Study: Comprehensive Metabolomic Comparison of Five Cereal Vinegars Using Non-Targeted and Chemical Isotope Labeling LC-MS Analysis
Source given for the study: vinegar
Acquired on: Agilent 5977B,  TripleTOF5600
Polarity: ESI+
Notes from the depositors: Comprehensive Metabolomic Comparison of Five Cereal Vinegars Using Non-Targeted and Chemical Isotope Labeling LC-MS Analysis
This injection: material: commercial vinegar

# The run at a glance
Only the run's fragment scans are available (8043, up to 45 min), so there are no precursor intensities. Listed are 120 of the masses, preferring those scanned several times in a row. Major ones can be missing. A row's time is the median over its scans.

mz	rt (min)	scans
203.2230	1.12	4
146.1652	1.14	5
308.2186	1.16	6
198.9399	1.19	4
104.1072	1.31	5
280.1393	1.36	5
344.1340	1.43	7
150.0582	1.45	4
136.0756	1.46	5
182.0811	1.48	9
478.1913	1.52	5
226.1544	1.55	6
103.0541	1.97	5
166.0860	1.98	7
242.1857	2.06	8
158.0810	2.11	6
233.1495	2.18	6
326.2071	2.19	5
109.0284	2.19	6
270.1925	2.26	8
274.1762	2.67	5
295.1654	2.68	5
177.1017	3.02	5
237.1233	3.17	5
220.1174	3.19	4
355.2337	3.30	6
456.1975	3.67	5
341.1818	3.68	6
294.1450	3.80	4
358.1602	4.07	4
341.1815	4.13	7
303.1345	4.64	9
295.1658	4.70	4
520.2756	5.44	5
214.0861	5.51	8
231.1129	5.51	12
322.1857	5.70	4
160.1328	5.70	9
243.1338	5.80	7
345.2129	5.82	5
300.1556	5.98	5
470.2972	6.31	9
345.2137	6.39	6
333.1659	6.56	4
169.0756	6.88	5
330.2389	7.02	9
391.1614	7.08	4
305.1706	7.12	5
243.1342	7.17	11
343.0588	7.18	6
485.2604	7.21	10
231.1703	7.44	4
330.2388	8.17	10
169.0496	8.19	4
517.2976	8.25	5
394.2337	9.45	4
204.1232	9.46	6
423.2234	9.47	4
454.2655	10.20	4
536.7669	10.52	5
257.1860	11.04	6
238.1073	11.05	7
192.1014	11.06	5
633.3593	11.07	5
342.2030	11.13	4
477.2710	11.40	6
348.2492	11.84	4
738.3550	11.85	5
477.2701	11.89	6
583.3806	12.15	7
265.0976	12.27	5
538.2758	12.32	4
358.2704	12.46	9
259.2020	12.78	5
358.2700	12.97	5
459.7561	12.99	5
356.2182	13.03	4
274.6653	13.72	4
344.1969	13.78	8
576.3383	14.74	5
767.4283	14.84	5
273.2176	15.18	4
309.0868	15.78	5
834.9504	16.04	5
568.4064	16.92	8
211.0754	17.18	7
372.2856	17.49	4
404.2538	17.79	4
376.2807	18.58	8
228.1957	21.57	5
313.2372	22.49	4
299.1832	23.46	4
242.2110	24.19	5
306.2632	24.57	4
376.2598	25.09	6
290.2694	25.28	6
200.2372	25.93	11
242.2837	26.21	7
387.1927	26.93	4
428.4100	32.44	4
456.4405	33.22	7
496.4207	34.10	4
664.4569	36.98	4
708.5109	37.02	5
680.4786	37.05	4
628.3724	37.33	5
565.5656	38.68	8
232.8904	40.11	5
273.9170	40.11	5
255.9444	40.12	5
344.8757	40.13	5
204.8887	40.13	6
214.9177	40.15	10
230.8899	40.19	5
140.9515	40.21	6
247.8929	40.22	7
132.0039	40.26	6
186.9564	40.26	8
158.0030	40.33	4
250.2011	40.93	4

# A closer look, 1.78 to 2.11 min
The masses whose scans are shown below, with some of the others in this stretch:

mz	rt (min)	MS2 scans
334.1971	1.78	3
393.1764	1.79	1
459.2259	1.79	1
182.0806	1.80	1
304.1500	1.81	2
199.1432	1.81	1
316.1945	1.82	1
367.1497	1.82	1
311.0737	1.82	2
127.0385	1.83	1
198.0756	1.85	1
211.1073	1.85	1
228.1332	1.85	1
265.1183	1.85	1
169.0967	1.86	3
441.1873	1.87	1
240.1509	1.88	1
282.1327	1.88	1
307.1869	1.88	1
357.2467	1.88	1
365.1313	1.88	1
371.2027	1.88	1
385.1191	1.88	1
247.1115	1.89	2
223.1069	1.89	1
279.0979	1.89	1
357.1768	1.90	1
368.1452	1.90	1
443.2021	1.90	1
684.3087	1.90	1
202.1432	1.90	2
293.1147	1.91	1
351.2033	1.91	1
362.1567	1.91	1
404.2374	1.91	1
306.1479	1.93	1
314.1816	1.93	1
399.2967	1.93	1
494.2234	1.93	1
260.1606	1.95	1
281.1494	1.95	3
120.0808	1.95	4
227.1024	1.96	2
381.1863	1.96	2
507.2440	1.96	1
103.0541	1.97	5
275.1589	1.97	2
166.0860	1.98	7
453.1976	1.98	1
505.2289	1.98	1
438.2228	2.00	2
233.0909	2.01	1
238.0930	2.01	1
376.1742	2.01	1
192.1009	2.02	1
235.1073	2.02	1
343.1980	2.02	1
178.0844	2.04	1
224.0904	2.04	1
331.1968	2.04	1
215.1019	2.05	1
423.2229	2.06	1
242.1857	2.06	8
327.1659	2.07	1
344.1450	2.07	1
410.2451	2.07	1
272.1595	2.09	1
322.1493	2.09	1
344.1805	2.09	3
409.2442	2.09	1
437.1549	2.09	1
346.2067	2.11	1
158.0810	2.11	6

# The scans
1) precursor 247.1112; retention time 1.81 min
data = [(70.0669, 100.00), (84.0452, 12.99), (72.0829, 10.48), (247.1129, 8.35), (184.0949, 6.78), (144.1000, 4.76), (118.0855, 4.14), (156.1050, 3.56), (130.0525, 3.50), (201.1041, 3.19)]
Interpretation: Tentative composition C10H19N2O3S+. This spectrum alone may not be enough to confirm it. Much of the strong signal is not assigned to this ion.

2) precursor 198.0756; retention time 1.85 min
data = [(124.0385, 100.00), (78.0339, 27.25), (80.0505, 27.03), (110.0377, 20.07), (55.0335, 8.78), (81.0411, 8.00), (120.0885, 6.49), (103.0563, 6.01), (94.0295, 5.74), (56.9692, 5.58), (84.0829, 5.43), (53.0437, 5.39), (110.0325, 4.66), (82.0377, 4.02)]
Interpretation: C9H12NO4+; most likely C9H11NO4 as [M+H]+. No structure assigned.

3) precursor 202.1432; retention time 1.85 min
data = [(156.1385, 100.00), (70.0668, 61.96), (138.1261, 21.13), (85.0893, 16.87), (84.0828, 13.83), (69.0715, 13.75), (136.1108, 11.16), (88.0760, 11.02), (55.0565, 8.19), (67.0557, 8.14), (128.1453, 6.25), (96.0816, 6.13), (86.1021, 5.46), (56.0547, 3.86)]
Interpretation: Losses from the precursor: CH2O2 to 156.1385. C10H20NO3+; most likely C10H19NO3 as [M+H]+. No structure assigned. Class: Carboxylic acids and derivatives. A better scan would help confirm this.

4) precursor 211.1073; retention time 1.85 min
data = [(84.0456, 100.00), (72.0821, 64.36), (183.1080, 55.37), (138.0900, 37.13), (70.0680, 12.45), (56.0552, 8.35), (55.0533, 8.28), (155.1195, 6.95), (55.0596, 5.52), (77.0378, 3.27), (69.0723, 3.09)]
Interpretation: The ion is C10H15N2O3+. This ion alone may not settle the call.

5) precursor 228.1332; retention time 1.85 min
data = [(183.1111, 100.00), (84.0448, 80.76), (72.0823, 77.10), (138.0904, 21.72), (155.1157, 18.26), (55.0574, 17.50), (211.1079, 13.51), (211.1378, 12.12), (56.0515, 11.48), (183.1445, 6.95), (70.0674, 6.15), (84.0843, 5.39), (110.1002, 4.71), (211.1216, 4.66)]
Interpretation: Losses from the precursor: NH3 to 211.1079. The ion is C10H18N3O3+. A better scan would help confirm this.

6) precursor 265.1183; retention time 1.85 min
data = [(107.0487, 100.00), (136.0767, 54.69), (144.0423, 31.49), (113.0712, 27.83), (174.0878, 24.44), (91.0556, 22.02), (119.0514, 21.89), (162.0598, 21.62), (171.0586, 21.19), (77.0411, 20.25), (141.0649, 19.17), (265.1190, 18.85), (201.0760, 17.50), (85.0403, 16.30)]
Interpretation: Losses from the precursor: C5H7NO3 to 136.0767. C13H17N2O4+; most likely C13H16N2O4 as [M+H]+. No structure assigned. Class: Carboxylic acids and derivatives.
Chance of each structure for C13H16N2O4 [M+H]+:
  CC(O)C1NC(=O)C(Cc2ccc(O)cc2)NC1=O: 44%
  3-ethoxy-6-[(4-hydroxyphenyl)methyl]piperazine-2,5-dione, CCOC1NC(=O)C(Cc2ccc(O)cc2)NC1=O: 11%
  other: 45%

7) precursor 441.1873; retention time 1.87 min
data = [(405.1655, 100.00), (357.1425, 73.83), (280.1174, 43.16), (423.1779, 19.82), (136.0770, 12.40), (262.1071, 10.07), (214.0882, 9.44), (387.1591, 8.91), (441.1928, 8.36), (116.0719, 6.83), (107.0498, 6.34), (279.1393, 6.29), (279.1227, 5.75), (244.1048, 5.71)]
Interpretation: Losses from the precursor: H2O to 423.1779. C20H29N2O9+; most likely C20H28N2O9 as [M+H]+. No structure assigned.
Chance of each structure for C20H28N2O9 [M+H]+:
  O=C(CNC(Cc1ccc(O)cc1)C(=O)N1CCCC1C(=O)O)C(O)C(O)C(O)CO (in silico): 9%
  O=C(O)C1CCCN1C(=O)C(Cc1ccc(O)cc1)NCC1(O)OC(CO)C(O)C1O (in silico): 5%
  other: 86%

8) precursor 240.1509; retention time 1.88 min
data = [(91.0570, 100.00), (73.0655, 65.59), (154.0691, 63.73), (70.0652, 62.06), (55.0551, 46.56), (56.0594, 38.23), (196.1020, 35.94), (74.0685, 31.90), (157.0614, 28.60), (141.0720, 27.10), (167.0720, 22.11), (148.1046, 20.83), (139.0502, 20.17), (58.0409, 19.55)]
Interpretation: Low-mass fragments fit 70.0652 C4H8N+, 55.0551 C4H7+. Commonly read as 70.0652 (proline immonium), though other structures fit.

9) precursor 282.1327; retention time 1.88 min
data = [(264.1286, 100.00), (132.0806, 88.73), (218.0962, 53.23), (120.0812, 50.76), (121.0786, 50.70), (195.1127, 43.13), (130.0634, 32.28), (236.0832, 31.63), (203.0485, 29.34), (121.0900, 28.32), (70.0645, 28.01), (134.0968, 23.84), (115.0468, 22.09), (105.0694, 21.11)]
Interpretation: Losses from the precursor: C6H10O5 to 120.0812. Low-mass fragments fit 134.0968 C9H12N+, 132.0806 C9H10N+, 120.0812 C8H10N+, 105.0694 C8H9+, 70.0645 C4H8N+. Commonly read as 120.0812 (phenylalanine immonium), 70.0645 (proline immonium), though other structures fit.

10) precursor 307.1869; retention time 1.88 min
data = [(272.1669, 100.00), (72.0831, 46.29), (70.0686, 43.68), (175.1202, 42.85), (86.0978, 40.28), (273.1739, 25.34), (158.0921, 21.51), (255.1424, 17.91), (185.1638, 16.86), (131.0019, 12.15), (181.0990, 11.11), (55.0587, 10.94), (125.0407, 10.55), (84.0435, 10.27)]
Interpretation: Low-mass fragments fit 158.0921 C6H12N3O2+.

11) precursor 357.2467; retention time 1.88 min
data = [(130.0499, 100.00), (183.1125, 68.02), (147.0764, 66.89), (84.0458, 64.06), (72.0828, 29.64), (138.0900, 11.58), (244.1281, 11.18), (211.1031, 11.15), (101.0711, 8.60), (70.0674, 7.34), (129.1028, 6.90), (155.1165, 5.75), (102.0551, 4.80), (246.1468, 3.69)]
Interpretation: Low-mass fragments fit 147.0764 C5H11N2O3+, 130.0499 C5H8NO3+, 129.1028 C6H13N2O+, 101.0711 C4H9N2O+.

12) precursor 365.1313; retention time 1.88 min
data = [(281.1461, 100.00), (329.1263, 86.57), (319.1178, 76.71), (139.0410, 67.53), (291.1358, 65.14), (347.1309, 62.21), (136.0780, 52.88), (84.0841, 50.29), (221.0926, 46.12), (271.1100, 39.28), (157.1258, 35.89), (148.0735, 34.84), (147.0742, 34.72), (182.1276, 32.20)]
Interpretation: No annotation.

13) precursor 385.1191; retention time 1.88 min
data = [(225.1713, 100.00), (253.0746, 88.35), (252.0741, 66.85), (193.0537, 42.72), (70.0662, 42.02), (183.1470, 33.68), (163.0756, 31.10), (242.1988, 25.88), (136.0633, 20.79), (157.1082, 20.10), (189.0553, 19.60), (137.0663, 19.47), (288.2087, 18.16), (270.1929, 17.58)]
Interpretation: Low-mass fragments fit 157.1082 C6H13N4O+.

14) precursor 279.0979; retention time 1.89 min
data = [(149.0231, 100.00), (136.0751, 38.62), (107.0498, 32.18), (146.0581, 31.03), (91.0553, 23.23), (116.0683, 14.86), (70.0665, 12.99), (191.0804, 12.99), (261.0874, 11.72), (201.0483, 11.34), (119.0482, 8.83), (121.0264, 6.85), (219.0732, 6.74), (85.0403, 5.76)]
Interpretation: Reads as metal adduct ion.

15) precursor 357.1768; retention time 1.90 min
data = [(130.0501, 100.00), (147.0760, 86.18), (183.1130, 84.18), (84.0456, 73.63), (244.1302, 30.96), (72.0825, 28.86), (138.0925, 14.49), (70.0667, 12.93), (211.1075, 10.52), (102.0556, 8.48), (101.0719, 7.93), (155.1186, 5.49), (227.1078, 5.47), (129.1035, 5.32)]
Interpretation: C15H25N4O6+; most likely C15H24N4O6 as [M+H]+. No structure assigned.
Chance of each structure:
  CC(C)C(NC(=O)C1CCC(=O)N1)C(=O)NC(CCC(N)=O)C(=O)O as [M+H]+ (in silico): 15%
  Glu-Val-Gln, CC(C)C(NC(=O)C(N)CCC(=O)O)C(=O)NC(CCC(N)=O)C(=O)O as [M+H-H2O]+: 8%
  other: 77%

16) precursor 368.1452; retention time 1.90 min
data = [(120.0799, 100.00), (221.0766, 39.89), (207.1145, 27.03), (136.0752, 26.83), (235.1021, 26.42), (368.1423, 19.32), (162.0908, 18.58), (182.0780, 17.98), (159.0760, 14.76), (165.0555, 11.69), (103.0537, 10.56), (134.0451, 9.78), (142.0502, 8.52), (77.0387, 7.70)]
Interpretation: Tentative composition C16H22N3O7+.

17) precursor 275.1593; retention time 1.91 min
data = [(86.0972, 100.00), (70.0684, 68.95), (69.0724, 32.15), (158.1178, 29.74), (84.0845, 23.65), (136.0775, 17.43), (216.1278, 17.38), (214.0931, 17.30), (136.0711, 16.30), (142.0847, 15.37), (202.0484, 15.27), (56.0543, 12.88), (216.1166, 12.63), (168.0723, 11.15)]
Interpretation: Tentative composition C12H23N2O5+. Much of the strong signal is not assigned to this ion.

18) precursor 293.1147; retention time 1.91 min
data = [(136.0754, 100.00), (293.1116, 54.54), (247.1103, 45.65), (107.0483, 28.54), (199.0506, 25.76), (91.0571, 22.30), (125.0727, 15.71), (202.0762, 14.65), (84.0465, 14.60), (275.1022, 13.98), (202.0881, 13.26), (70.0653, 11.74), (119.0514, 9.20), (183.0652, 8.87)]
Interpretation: Losses from the precursor: CH2O2 to 247.1103. Low-mass fragments fit 70.0653 C4H8N+. Tentative formulas, best first: C11H21N2O5S+, score 0.11.

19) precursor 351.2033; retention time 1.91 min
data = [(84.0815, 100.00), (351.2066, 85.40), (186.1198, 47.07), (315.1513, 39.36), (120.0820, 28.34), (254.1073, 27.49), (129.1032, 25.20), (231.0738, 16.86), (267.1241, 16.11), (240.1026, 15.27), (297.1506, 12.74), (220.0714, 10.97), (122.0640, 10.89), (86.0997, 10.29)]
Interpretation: Low-mass fragments fit 129.1032 C6H13N2O+, 84.0815 C5H10N+. Commonly read as 84.0815 (lysine or pipecolate immonium), though other structures fit.

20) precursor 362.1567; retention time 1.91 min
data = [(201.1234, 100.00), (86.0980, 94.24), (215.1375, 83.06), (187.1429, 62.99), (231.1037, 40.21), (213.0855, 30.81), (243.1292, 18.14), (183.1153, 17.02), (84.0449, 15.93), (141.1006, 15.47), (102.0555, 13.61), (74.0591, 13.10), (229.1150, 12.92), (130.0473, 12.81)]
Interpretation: Low-mass fragments fit 102.0555 C4H8NO2+, 84.0449 C4H6NO+. Commonly read as 84.0449 (glutamate or glutamine fragment), though other structures fit.

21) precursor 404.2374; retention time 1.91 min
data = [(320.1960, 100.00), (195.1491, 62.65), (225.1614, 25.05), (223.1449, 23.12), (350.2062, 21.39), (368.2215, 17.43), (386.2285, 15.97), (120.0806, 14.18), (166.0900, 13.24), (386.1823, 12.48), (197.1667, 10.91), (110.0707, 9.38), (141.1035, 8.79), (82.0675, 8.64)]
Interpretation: Losses from the precursor: H2O to 386.2285, 3 H2O to 350.2062. C18H34N3O7+; most likely C18H33N3O7 as [M+H]+. No structure assigned.

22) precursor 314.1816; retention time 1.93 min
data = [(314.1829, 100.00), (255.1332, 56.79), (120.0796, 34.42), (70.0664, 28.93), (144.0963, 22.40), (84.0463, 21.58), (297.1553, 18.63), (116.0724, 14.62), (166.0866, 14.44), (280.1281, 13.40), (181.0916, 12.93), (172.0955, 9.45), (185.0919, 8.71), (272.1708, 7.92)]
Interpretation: Losses from the precursor: NH3 to 297.1553, C2H2O to 272.1708. Tentative composition C12H28NO8+. This spectrum alone may not be enough to confirm it.

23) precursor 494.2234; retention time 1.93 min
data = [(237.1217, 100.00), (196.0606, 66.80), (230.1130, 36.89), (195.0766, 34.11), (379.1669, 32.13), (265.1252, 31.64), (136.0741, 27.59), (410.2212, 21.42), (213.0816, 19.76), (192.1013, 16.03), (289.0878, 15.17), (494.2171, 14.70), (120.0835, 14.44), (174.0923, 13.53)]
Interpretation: Tentative composition C22H32N5O8+.

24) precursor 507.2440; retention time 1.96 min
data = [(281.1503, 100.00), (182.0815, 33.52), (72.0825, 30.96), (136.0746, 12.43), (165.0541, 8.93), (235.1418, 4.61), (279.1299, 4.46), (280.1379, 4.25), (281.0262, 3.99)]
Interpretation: Tentative composition C24H35N4O8+.

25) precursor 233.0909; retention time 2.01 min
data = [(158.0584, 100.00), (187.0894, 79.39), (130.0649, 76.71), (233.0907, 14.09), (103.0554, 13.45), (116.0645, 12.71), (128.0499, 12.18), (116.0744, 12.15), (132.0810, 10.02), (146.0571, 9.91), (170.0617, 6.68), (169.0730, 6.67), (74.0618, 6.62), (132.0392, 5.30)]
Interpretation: Losses from the precursor: C2H5NO2 to 158.0584. Tentative composition C12H13N2O3+. This spectrum alone may not be enough to confirm it.

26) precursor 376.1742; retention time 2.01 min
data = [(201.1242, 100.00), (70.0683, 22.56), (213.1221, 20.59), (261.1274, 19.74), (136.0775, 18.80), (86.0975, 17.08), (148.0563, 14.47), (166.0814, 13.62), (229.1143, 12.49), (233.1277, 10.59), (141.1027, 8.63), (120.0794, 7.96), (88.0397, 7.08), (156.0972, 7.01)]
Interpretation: Low-mass fragments fit 141.1027 C7H13N2O+, 88.0397 C3H6NO2+.

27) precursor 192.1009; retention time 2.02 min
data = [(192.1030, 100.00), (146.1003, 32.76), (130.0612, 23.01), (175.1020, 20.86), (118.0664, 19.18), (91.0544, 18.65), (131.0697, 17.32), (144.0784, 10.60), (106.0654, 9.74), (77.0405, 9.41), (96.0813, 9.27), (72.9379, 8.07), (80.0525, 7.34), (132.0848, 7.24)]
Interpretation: Tentative composition C11H14NO2+.

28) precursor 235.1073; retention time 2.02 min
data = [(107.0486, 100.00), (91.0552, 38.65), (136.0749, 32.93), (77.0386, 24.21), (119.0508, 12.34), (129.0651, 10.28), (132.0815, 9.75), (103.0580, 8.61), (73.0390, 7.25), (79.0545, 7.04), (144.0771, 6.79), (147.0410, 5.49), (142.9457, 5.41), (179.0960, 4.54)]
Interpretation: Tentative composition C12H15N2O3+. This ion alone may not settle the call.

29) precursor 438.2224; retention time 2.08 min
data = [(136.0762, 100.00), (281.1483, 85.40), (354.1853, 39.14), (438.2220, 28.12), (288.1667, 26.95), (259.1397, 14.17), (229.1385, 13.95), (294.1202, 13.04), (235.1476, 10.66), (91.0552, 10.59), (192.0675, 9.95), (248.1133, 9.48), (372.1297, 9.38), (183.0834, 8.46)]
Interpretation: Low-mass fragments fit 136.0762 C8H10NO+, 91.0552 C7H7+. Commonly read as 136.0762 (tyrosine immonium), though other structures fit.

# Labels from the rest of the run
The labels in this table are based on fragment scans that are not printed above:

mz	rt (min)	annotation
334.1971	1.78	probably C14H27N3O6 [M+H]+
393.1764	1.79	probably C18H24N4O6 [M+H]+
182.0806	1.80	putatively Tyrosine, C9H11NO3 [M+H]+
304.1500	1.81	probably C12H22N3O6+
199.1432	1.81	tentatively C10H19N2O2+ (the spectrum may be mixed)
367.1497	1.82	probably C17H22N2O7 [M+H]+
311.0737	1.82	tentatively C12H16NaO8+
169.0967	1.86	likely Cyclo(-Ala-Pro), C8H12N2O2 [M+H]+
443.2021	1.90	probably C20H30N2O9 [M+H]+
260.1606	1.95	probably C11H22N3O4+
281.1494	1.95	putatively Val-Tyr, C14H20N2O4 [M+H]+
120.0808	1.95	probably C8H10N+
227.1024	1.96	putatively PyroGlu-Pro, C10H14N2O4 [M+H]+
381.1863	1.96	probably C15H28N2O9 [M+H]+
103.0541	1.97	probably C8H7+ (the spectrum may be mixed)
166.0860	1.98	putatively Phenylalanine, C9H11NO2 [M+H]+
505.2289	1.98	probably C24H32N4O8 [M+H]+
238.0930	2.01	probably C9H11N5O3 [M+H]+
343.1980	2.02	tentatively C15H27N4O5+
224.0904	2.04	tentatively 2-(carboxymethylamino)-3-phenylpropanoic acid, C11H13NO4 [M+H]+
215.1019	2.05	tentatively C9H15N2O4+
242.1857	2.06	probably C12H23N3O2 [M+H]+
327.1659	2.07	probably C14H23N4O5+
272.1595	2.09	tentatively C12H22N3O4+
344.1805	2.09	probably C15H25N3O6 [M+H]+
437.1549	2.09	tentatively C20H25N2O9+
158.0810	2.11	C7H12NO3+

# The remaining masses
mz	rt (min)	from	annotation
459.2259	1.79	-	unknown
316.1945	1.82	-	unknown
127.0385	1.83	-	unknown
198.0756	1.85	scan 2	probably C9H11NO4 [M+H]+
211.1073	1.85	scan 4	probably C10H15N2O3+
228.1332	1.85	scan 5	probably C10H18N3O3+
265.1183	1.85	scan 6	probably C13H16N2O4 [M+H]+
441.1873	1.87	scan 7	probably C20H28N2O9 [M+H]+
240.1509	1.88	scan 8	unknown
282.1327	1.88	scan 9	unknown
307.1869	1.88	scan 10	unknown
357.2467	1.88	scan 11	unknown
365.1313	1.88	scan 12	unknown
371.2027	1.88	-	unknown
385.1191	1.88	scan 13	unknown
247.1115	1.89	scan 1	tentatively C10H19N2O3S+ (the spectrum may be mixed)
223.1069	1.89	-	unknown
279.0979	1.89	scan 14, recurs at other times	probably a metal adduct ion (perhaps background, or a peak's tail)
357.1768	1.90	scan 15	probably C15H24N4O6 [M+H]+
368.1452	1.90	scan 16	tentatively C16H22N3O7+
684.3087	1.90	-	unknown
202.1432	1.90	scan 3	probably C10H19NO3 [M+H]+
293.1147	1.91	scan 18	unknown
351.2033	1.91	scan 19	unknown
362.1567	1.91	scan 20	unknown
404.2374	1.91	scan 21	probably C18H33N3O7 [M+H]+
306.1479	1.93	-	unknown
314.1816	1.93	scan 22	tentatively C12H28NO8+
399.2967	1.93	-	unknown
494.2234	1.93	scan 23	tentatively C22H32N5O8+
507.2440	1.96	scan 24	tentatively C24H35N4O8+
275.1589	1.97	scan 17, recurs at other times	tentatively C12H23N2O5+ (the spectrum may be mixed) (perhaps background, or a peak's tail)
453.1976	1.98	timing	probably [2M+H]+ of the molecule that gives 227.1024 (putatively PyroGlu-Pro)
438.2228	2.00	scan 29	unknown
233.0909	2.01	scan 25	tentatively C12H13N2O3+
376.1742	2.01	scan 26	unknown
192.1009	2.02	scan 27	tentatively C11H14NO2+
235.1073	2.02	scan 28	tentatively C12H15N2O3+
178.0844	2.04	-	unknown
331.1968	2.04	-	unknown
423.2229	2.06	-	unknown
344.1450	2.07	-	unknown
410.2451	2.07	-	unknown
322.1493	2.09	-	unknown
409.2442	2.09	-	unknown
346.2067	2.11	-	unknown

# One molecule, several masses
- At 1.96 min, 2 masses probably come from one molecule, putatively PyroGlu-Pro (C10H14N2O4): 227.1024 [M+H]+ and 453.1976 [2M+H]+.